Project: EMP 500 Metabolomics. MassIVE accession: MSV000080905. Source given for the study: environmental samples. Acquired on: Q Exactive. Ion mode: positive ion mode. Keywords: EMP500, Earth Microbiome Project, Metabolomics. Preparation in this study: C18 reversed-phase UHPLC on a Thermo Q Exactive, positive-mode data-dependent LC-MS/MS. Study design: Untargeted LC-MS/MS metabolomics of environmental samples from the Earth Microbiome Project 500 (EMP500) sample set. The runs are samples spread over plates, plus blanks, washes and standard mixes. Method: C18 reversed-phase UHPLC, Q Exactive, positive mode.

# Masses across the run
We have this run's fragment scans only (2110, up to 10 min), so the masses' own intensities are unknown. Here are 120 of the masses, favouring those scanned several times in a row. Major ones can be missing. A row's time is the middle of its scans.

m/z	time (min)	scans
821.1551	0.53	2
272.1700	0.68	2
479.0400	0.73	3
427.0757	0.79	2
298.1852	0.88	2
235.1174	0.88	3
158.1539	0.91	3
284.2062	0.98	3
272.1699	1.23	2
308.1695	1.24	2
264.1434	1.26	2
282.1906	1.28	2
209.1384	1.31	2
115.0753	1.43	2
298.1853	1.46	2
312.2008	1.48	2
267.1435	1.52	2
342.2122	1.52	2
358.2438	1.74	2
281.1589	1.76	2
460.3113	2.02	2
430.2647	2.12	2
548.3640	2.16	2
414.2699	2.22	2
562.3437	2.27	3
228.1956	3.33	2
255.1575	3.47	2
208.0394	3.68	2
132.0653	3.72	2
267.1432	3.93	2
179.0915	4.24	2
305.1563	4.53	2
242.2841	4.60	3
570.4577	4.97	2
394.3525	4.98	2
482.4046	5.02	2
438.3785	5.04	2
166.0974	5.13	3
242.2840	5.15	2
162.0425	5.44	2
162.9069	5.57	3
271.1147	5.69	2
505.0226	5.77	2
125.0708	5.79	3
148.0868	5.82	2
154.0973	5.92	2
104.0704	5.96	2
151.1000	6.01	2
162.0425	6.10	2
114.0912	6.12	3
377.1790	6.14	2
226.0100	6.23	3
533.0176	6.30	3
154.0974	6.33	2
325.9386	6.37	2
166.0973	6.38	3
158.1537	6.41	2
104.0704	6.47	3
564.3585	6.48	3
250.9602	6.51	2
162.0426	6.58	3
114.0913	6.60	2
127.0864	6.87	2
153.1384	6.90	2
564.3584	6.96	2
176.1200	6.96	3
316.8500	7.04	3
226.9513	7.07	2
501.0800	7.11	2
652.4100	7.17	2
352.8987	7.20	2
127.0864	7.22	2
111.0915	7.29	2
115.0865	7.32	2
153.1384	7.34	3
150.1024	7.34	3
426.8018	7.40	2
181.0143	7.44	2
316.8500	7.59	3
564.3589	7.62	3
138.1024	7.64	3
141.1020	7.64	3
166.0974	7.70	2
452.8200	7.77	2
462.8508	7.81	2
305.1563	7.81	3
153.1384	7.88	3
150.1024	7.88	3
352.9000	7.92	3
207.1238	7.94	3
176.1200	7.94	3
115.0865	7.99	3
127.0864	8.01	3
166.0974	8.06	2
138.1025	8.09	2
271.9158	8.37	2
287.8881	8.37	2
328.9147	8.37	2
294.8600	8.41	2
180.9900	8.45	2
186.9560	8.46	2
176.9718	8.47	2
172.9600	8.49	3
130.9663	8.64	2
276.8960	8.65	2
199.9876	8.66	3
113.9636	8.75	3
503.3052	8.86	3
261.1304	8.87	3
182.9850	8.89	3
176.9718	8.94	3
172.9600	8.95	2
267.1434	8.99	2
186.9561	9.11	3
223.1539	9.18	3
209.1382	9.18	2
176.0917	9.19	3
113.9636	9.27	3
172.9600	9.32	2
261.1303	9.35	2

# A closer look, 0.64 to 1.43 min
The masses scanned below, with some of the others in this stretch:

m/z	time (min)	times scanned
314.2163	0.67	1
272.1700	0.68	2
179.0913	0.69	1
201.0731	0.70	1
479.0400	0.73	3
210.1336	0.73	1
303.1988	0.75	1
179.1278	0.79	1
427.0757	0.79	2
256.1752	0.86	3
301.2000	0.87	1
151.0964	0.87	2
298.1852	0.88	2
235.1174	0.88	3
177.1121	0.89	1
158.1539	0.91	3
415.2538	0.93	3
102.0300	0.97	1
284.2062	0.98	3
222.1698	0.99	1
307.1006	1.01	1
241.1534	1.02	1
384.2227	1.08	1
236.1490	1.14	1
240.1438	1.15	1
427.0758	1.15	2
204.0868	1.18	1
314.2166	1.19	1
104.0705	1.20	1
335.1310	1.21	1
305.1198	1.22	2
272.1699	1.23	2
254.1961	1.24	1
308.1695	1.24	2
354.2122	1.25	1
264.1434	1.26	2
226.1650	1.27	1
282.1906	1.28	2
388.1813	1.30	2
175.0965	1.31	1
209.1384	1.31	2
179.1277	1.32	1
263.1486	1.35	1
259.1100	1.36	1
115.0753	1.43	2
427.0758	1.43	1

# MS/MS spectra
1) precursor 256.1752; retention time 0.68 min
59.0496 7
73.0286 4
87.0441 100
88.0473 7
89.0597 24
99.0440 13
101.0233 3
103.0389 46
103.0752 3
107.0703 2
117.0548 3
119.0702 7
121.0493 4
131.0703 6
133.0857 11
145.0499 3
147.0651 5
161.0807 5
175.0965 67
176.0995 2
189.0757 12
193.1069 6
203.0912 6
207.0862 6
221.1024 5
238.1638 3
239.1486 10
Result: Likely formula C10H22O6 ([M+NH4]+, ion C10H26NO6+).
Peak formulas, by exact mass:
  59.0496 C3H7O+
  73.0286 C3H5O2+
  87.0441 C4H7O2+
  89.0597 C4H9O2+
  99.0440 C5H7O2+
  103.0389 C4H7O3+
  119.0702 C5H11O3+
  121.0493 C4H9O4+
  131.0703 C6H11O3+
  161.0807 C7H13O4+
  175.0965 C8H15O4+
  193.1069 C8H17O5+
  239.1486 C10H23O6+ (NH3 lost)

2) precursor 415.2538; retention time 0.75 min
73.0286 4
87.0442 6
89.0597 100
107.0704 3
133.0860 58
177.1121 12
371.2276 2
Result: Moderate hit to Nonaethylene glycol, OCCOCCOCCOCCOCCOCCOCCOCCOCCO; C18H38O10 as [M+H]+. The formula is firmer than the structure. Belongs to Organooxygen compounds.
Peak formulas, by exact mass:
  87.0442 C4H7O2+
  89.0597 C4H9O2+
  107.0704 C4H11O3+
  177.1121 C8H17O4+
  371.2276 C16H35O9+ (C2H4O lost)

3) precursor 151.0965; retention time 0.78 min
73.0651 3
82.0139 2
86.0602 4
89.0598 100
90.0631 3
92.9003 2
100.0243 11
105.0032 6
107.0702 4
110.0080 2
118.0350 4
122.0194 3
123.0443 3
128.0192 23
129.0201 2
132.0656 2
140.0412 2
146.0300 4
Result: Likely formula C6H14O4 ([M+H]+, ion C6H15O4+).
Peak formulas, by exact mass:
  89.0598 C4H9O2+ (C2H6O2 lost)
  107.0702 C4H11O3+ (C2H4O lost)
Possible structures for C6H14O4 [M+H]+ (probability):
  Triethylene glycol, OCCOCCOCCO: 0.55
  other: 0.45

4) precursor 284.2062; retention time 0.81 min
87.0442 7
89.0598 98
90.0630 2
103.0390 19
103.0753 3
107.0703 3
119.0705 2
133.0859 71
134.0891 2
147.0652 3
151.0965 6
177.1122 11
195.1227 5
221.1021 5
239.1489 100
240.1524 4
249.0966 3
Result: Likely formula C12H26O6 ([M+NH4]+, ion C12H30NO6+). Class: Organooxygen compounds.
Peak formulas, by exact mass:
  87.0442 C4H7O2+
  89.0598 C4H9O2+
  103.0390 C4H7O3+
  151.0965 C6H15O4+
  195.1227 C8H19O5+ (C4H11NO lost)
  239.1489 C10H23O6+ (C2H7N lost)
Possible structures for C12H26O6 [M+NH4]+ (probability):
  3,6,9,12,15-Pentaoxaheptadecan-1-ol, CCOCCOCCOCCOCCOCCO: 0.54
  other: 0.46

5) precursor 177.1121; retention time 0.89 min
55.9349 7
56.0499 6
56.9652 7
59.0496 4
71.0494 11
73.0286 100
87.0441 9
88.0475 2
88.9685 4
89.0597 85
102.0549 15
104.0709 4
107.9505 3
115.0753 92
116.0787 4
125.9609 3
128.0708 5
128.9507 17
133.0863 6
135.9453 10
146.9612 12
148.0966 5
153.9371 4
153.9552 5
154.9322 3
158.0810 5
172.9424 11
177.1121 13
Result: The ion is C8H17O4+.
Peak formulas, by exact mass:
  71.0494 C4H7O+
  73.0286 C3H5O2+
  87.0441 C4H7O2+ (C4H10O2 lost)
  89.0597 C4H9O2+ (C4H8O2 lost)
  115.0753 C6H11O2+ (C2H6O2 lost)
  177.1121 C8H17O4+ precursor

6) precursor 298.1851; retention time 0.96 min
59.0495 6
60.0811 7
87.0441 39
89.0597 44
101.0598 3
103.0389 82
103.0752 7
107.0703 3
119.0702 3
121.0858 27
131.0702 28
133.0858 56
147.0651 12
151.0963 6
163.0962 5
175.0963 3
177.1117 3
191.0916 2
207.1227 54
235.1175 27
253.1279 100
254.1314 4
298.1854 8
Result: Likely formula C12H24O7 ([M+NH4]+, ion C12H28NO7+). Class: Carboxylic acids and derivatives.
Peak formulas, by exact mass:
  59.0495 C3H7O+
  87.0441 C4H7O2+
  89.0597 C4H9O2+
  103.0389 C4H7O3+
  103.0752 C5H11O2+
  121.0858 C5H13O3+
  131.0702 C6H11O3+
  147.0651 C6H11O4+
  151.0963 C6H15O4+
  163.0962 C7H15O4+
  207.1227 C9H19O5+ (C3H9NO2 lost)
  235.1175 C10H19O6+
  253.1279 C10H21O7+ (C2H7N lost)
  298.1854 C12H28NO7+ precursor
Possible structures for C12H24O7 [M+NH4]+ (probability):
  CCOC(=O)COCCOCCOCCOCCO: 0.48
  other: 0.52

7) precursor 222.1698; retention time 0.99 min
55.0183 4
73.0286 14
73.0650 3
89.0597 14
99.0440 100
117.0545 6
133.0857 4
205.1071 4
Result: The ion is C10H24NO4+.
Peak formulas, by exact mass:
  73.0286 C3H5O2+
  89.0597 C4H9O2+
  99.0440 C5H7O2+
  117.0545 C5H9O3+

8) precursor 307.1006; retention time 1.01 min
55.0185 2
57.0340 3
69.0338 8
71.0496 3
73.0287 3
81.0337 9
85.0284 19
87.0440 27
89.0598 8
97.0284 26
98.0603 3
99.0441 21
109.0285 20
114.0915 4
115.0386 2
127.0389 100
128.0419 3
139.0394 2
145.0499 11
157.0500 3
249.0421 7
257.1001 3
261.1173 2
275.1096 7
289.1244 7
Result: The ion is C12H19O9+.
Peak formulas, by exact mass:
  69.0338 C4H5O+
  81.0337 C5H5O+
  85.0284 C4H5O2+
  87.0440 C4H7O2+
  89.0598 C4H9O2+
  97.0284 C5H5O2+
  99.0441 C5H7O2+
  109.0285 C6H5O2+
  127.0389 C6H7O3+
  145.0499 C6H9O4+

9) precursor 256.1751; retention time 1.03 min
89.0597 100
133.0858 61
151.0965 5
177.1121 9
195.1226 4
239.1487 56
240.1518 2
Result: [M+NH4]+ of C10H22O6: pentaethylene glycol, OCCOCCOCCOCCOCCO. Class: Organooxygen compounds.
Peak formulas, by exact mass:
  89.0597 C4H9O2+ (piece *CCOCCO)
  151.0965 C6H15O4+ (piece *OCCOCCOCCO)
  177.1121 C8H17O4+ (piece *CCOCCOCCOCCO)
  239.1487 C10H23O6+ (NH3 lost)
Possible structures for C10H22O6 [M+NH4]+ (probability):
  pentaethylene glycol, OCCOCCOCCOCCOCCO: 0.91
  other: 0.09

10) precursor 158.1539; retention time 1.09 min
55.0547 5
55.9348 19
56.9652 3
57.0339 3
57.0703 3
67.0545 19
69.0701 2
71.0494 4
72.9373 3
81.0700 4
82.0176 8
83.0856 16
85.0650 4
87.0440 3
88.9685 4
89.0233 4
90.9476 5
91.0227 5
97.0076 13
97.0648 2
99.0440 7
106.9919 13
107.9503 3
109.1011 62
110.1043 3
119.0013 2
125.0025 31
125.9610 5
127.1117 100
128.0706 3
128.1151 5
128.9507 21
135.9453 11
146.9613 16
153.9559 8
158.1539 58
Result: The ion is C9H20NO+.
Peak formulas, by exact mass:
  55.0547 C4H7+
  67.0545 C5H7+
  71.0494 C4H7O+ (C5H13N lost)
  83.0856 C6H11+ (C3H9NO lost)
  85.0650 C5H9O+ (C4H11N lost)
  109.1011 C8H13+
  127.1117 C8H15O+ (CH5N lost)
  158.1539 C9H20NO+ precursor

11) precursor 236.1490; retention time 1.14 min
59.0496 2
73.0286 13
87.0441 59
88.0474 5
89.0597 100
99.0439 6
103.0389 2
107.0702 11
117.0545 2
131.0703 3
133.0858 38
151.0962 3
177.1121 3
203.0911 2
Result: Likely formula C10H18O5 ([M+NH4]+, ion C10H22NO5+).
Peak formulas, by exact mass:
  73.0286 C3H5O2+
  87.0441 C4H7O2+
  89.0597 C4H9O2+
  99.0439 C5H7O2+
  107.0702 C4H11O3+
Possible structures for C10H18O5 [M+NH4]+ (probability):
  2-[2-[2-(2-ethynoxyethoxy)ethoxy]ethoxy]ethanol, C#COCCOCCOCCOCCO: 0.35
  2-methylidene-1,3,6,9,12-pentaoxacyclotetradecane, C=C1OCCOCCOCCOCCO1: 0.07
  other: 0.58

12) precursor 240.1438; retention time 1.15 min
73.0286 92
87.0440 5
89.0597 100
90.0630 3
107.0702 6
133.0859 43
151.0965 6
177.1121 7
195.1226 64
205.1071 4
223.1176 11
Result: The ion is C9H22NO6+. Class: Carboxylic acids and derivatives.
Peak formulas, by exact mass:
  73.0286 C3H5O2+
  87.0440 C4H7O2+
  89.0597 C4H9O2+
  107.0702 C4H11O3+
  151.0965 C6H15O4+ (C3H7NO2 lost)
  177.1121 C8H17O4+ (CH5NO2 lost)
  195.1226 C8H19O5+ (CH3NO lost)
  205.1071 C9H17O5+ (H2O + NH3 lost)
  223.1176 C9H19O6+ (NH3 lost)

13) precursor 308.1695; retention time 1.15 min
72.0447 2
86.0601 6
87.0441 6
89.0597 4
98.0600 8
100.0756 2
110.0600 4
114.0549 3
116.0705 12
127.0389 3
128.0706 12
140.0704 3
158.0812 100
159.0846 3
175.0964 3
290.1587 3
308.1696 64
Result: Level 4: C13H26NO7+.
Peak formulas, by exact mass:
  86.0601 C4H8NO+
  87.0441 C4H7O2+
  89.0597 C4H9O2+
  98.0600 C5H8NO+
  110.0600 C6H8NO+
  116.0705 C5H10NO2+
  128.0706 C6H10NO2+
  158.0812 C7H12NO3+
  308.1696 C13H26NO7+ precursor

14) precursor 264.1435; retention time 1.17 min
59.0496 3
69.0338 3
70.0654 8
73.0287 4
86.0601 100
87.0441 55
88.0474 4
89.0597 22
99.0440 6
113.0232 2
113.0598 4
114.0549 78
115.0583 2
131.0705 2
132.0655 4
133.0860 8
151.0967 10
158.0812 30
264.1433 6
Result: Likely formula C11H21NO6 ([M+H]+, ion C11H22NO6+). Class: Carboxylic acids and derivatives.
Peak formulas, by exact mass:
  70.0654 C4H8N+
  86.0601 C4H8NO+
  87.0441 C4H7O2+
  89.0597 C4H9O2+
  99.0440 C5H7O2+
  113.0598 C6H9O2+
  114.0549 C5H8NO2+
  151.0967 C6H15O4+
  158.0812 C7H12NO3+
  264.1433 C11H22NO6+ precursor

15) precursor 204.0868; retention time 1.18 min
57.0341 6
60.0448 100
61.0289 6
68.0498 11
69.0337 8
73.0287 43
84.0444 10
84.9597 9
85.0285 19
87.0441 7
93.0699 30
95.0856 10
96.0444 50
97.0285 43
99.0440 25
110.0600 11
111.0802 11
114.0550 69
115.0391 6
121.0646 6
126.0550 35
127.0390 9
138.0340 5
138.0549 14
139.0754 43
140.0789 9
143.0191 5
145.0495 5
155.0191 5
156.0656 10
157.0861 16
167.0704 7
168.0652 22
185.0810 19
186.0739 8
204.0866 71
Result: The ion is C8H14NO5+. Class: Organooxygen compounds.
Peak formulas, by exact mass:
  57.0341 C3H5O+
  60.0448 C2H6NO+
  61.0289 C2H5O2+
  68.0498 C4H6N+
  69.0337 C4H5O+
  73.0287 C3H5O2+
  84.0444 C4H6NO+
  85.0285 C4H5O2+
  87.0441 C4H7O2+
  93.0699 C7H9+
  95.0856 C7H11+
  96.0444 C5H6NO+
  97.0285 C5H5O2+
  99.0440 C5H7O2+
  110.0600 C6H8NO+ (C2H6O4 lost)
  111.0802 C7H11O+ (CH3NO4 lost)
  114.0550 C5H8NO2+ (C3H6O3 lost)
  115.0391 C5H7O3+ (C3H7NO2 lost)
  126.0550 C6H8NO2+ (C2H6O3 lost)
  127.0390 C6H7O3+ (C2H7NO2 lost)
  138.0549 C7H8NO2+
  145.0495 C6H9O4+ (C2H5NO lost)
  156.0656 C7H10NO3+ (CH4O2 lost)
  168.0652 C8H10NO3+ (2 H2O lost)
  204.0866 C8H14NO5+ precursor

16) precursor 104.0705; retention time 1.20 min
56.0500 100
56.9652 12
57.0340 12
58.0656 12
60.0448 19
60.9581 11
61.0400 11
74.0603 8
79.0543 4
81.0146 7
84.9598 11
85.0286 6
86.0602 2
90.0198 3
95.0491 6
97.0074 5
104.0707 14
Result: Likely formula C4H9NO2 ([M+H]+, ion C4H10NO2+).
Peak formulas, by exact mass:
  56.0500 C3H6N+ (CH4O2 lost)
  57.0340 C3H5O+ (CH5NO lost)
  58.0656 C3H8N+ (CH2O2 lost)
  60.0448 C2H6NO+ (C2H4O lost)
  74.0603 C3H8NO+ (CH2O lost)
  104.0707 C4H10NO2+ precursor

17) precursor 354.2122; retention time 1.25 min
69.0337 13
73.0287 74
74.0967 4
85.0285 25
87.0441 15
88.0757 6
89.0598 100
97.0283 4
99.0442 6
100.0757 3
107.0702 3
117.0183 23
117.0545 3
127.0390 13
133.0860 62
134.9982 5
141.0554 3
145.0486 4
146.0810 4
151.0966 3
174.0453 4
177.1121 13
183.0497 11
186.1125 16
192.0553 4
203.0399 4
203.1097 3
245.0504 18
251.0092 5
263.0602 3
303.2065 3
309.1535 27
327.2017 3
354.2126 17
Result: Best ion formula, uncertain: C15H32NO8+. Another ion of the same compound would help confirm this.
Peak formulas, by exact mass:
  69.0337 C4H5O+
  73.0287 C3H5O2+
  85.0285 C4H5O2+
  87.0441 C4H7O2+
  88.0757 C4H10NO+
  89.0598 C4H9O2+
  99.0442 C5H7O2+
  117.0183 C4H5O4+
  127.0390 C6H7O3+
  145.0486 C6H9O4+
  146.0810 C6H12NO3+
  177.1121 C8H17O4+
  183.0497 C5H11O7+
  186.1125 C9H16NO3+
  309.1535 C13H25O8+ (C2H7N lost)
  354.2126 C15H32NO8+ precursor

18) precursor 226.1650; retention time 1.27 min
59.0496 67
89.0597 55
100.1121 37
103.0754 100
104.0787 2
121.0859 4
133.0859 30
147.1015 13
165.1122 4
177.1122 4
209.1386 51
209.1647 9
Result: The ion is C9H24NO5+. Class: Organooxygen compounds.
Peak formulas, by exact mass:
  59.0496 C3H7O+
  89.0597 C4H9O2+
  103.0754 C5H11O2+
  147.1015 C7H15O3+
  209.1386 C9H21O5+ (NH3 lost)

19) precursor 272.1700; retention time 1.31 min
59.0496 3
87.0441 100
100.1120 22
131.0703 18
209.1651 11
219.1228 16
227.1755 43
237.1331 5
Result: The ion is C10H26NO7+.
Peak formulas, by exact mass:
  87.0441 C4H7O2+
  131.0703 C6H11O3+
  219.1228 C10H19O5+ (2 H2O + NH3 lost)
  237.1331 C10H21O6+ (H2O + NH3 lost)

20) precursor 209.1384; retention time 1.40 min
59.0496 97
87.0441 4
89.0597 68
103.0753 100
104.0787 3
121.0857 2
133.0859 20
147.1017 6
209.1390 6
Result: [M+H]+ of C9H20O5, probably COCCOCCOCCOCCO. Class: Organooxygen compounds.
Peak formulas, by exact mass:
  59.0496 C3H7O+
  89.0597 C4H9O2+
  103.0753 C5H11O2+ (piece *CCOCCOC)
  147.1017 C7H15O3+ (piece *CCOCCOCCOC)
  209.1390 C9H21O5+ precursor
Possible structures for C9H20O5 [M+H]+ (probability):
  COCCOCCOCCOCCO: 0.82
  other: 0.18

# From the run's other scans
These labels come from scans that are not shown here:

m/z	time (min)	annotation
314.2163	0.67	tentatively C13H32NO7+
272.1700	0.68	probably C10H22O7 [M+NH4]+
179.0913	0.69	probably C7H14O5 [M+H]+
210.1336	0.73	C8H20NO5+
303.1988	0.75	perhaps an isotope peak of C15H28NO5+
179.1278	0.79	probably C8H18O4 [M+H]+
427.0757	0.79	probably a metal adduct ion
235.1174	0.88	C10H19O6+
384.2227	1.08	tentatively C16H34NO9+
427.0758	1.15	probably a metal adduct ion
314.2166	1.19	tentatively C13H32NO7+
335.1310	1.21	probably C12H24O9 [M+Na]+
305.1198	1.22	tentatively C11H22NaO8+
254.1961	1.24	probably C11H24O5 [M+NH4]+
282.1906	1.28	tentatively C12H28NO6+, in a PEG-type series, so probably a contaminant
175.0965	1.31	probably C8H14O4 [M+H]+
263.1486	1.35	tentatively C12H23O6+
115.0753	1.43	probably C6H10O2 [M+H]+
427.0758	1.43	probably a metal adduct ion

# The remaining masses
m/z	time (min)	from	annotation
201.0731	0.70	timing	probably [M+Na]+ of the molecule that gives 179.0913 (C7H14O5)
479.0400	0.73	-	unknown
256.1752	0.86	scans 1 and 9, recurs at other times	pentaethylene glycol, C10H22O6 [M+NH4]+, usually a lab contaminant (perhaps background, or a peak's tail)
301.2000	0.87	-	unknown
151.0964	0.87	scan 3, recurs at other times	probably C6H14O4 [M+H]+ (perhaps background, or a peak's tail)
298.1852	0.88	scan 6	probably C12H24O7 [M+NH4]+
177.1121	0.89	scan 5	C8H17O4+
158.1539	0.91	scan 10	C9H20NO+
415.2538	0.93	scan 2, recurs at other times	tentatively Nonaethylene glycol or an isomer, C18H38O10 [M+H]+, usually a lab contaminant (perhaps background, or a peak's tail)
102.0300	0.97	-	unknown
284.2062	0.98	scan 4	probably C12H26O6 [M+NH4]+
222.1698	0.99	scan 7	C10H24NO4+
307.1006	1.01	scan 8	C12H19O9+
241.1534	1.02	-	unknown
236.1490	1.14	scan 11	probably C10H18O5 [M+NH4]+
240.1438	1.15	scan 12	C9H22NO6+
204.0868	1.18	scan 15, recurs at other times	C8H14NO5+ (perhaps background, or a peak's tail)
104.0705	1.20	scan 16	probably C4H9NO2 [M+H]+
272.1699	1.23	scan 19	C10H26NO7+
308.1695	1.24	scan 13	C13H26NO7+
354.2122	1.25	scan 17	tentatively C15H32NO8+
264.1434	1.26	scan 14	probably C11H21NO6 [M+H]+
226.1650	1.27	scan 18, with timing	probably [M+NH4]+ of the molecule that gives 209.1384 (likely COCCOCCOCCOCCO), usually a lab contaminant
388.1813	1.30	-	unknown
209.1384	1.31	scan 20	likely COCCOCCOCCOCCO, C9H20O5 [M+H]+, usually a lab contaminant
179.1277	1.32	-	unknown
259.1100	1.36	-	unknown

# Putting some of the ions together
- At 0.69 min, 2 masses probably come from one molecule, C7H14O5: 179.0913 [M+H]+ and 201.0731 [M+Na]+.
- At 1.31 min, 2 masses probably come from one molecule, likely COCCOCCOCCOCCO (C9H20O5), usually a lab contaminant: 209.1384 [M+H]+ and 226.1650 [M+NH4]+.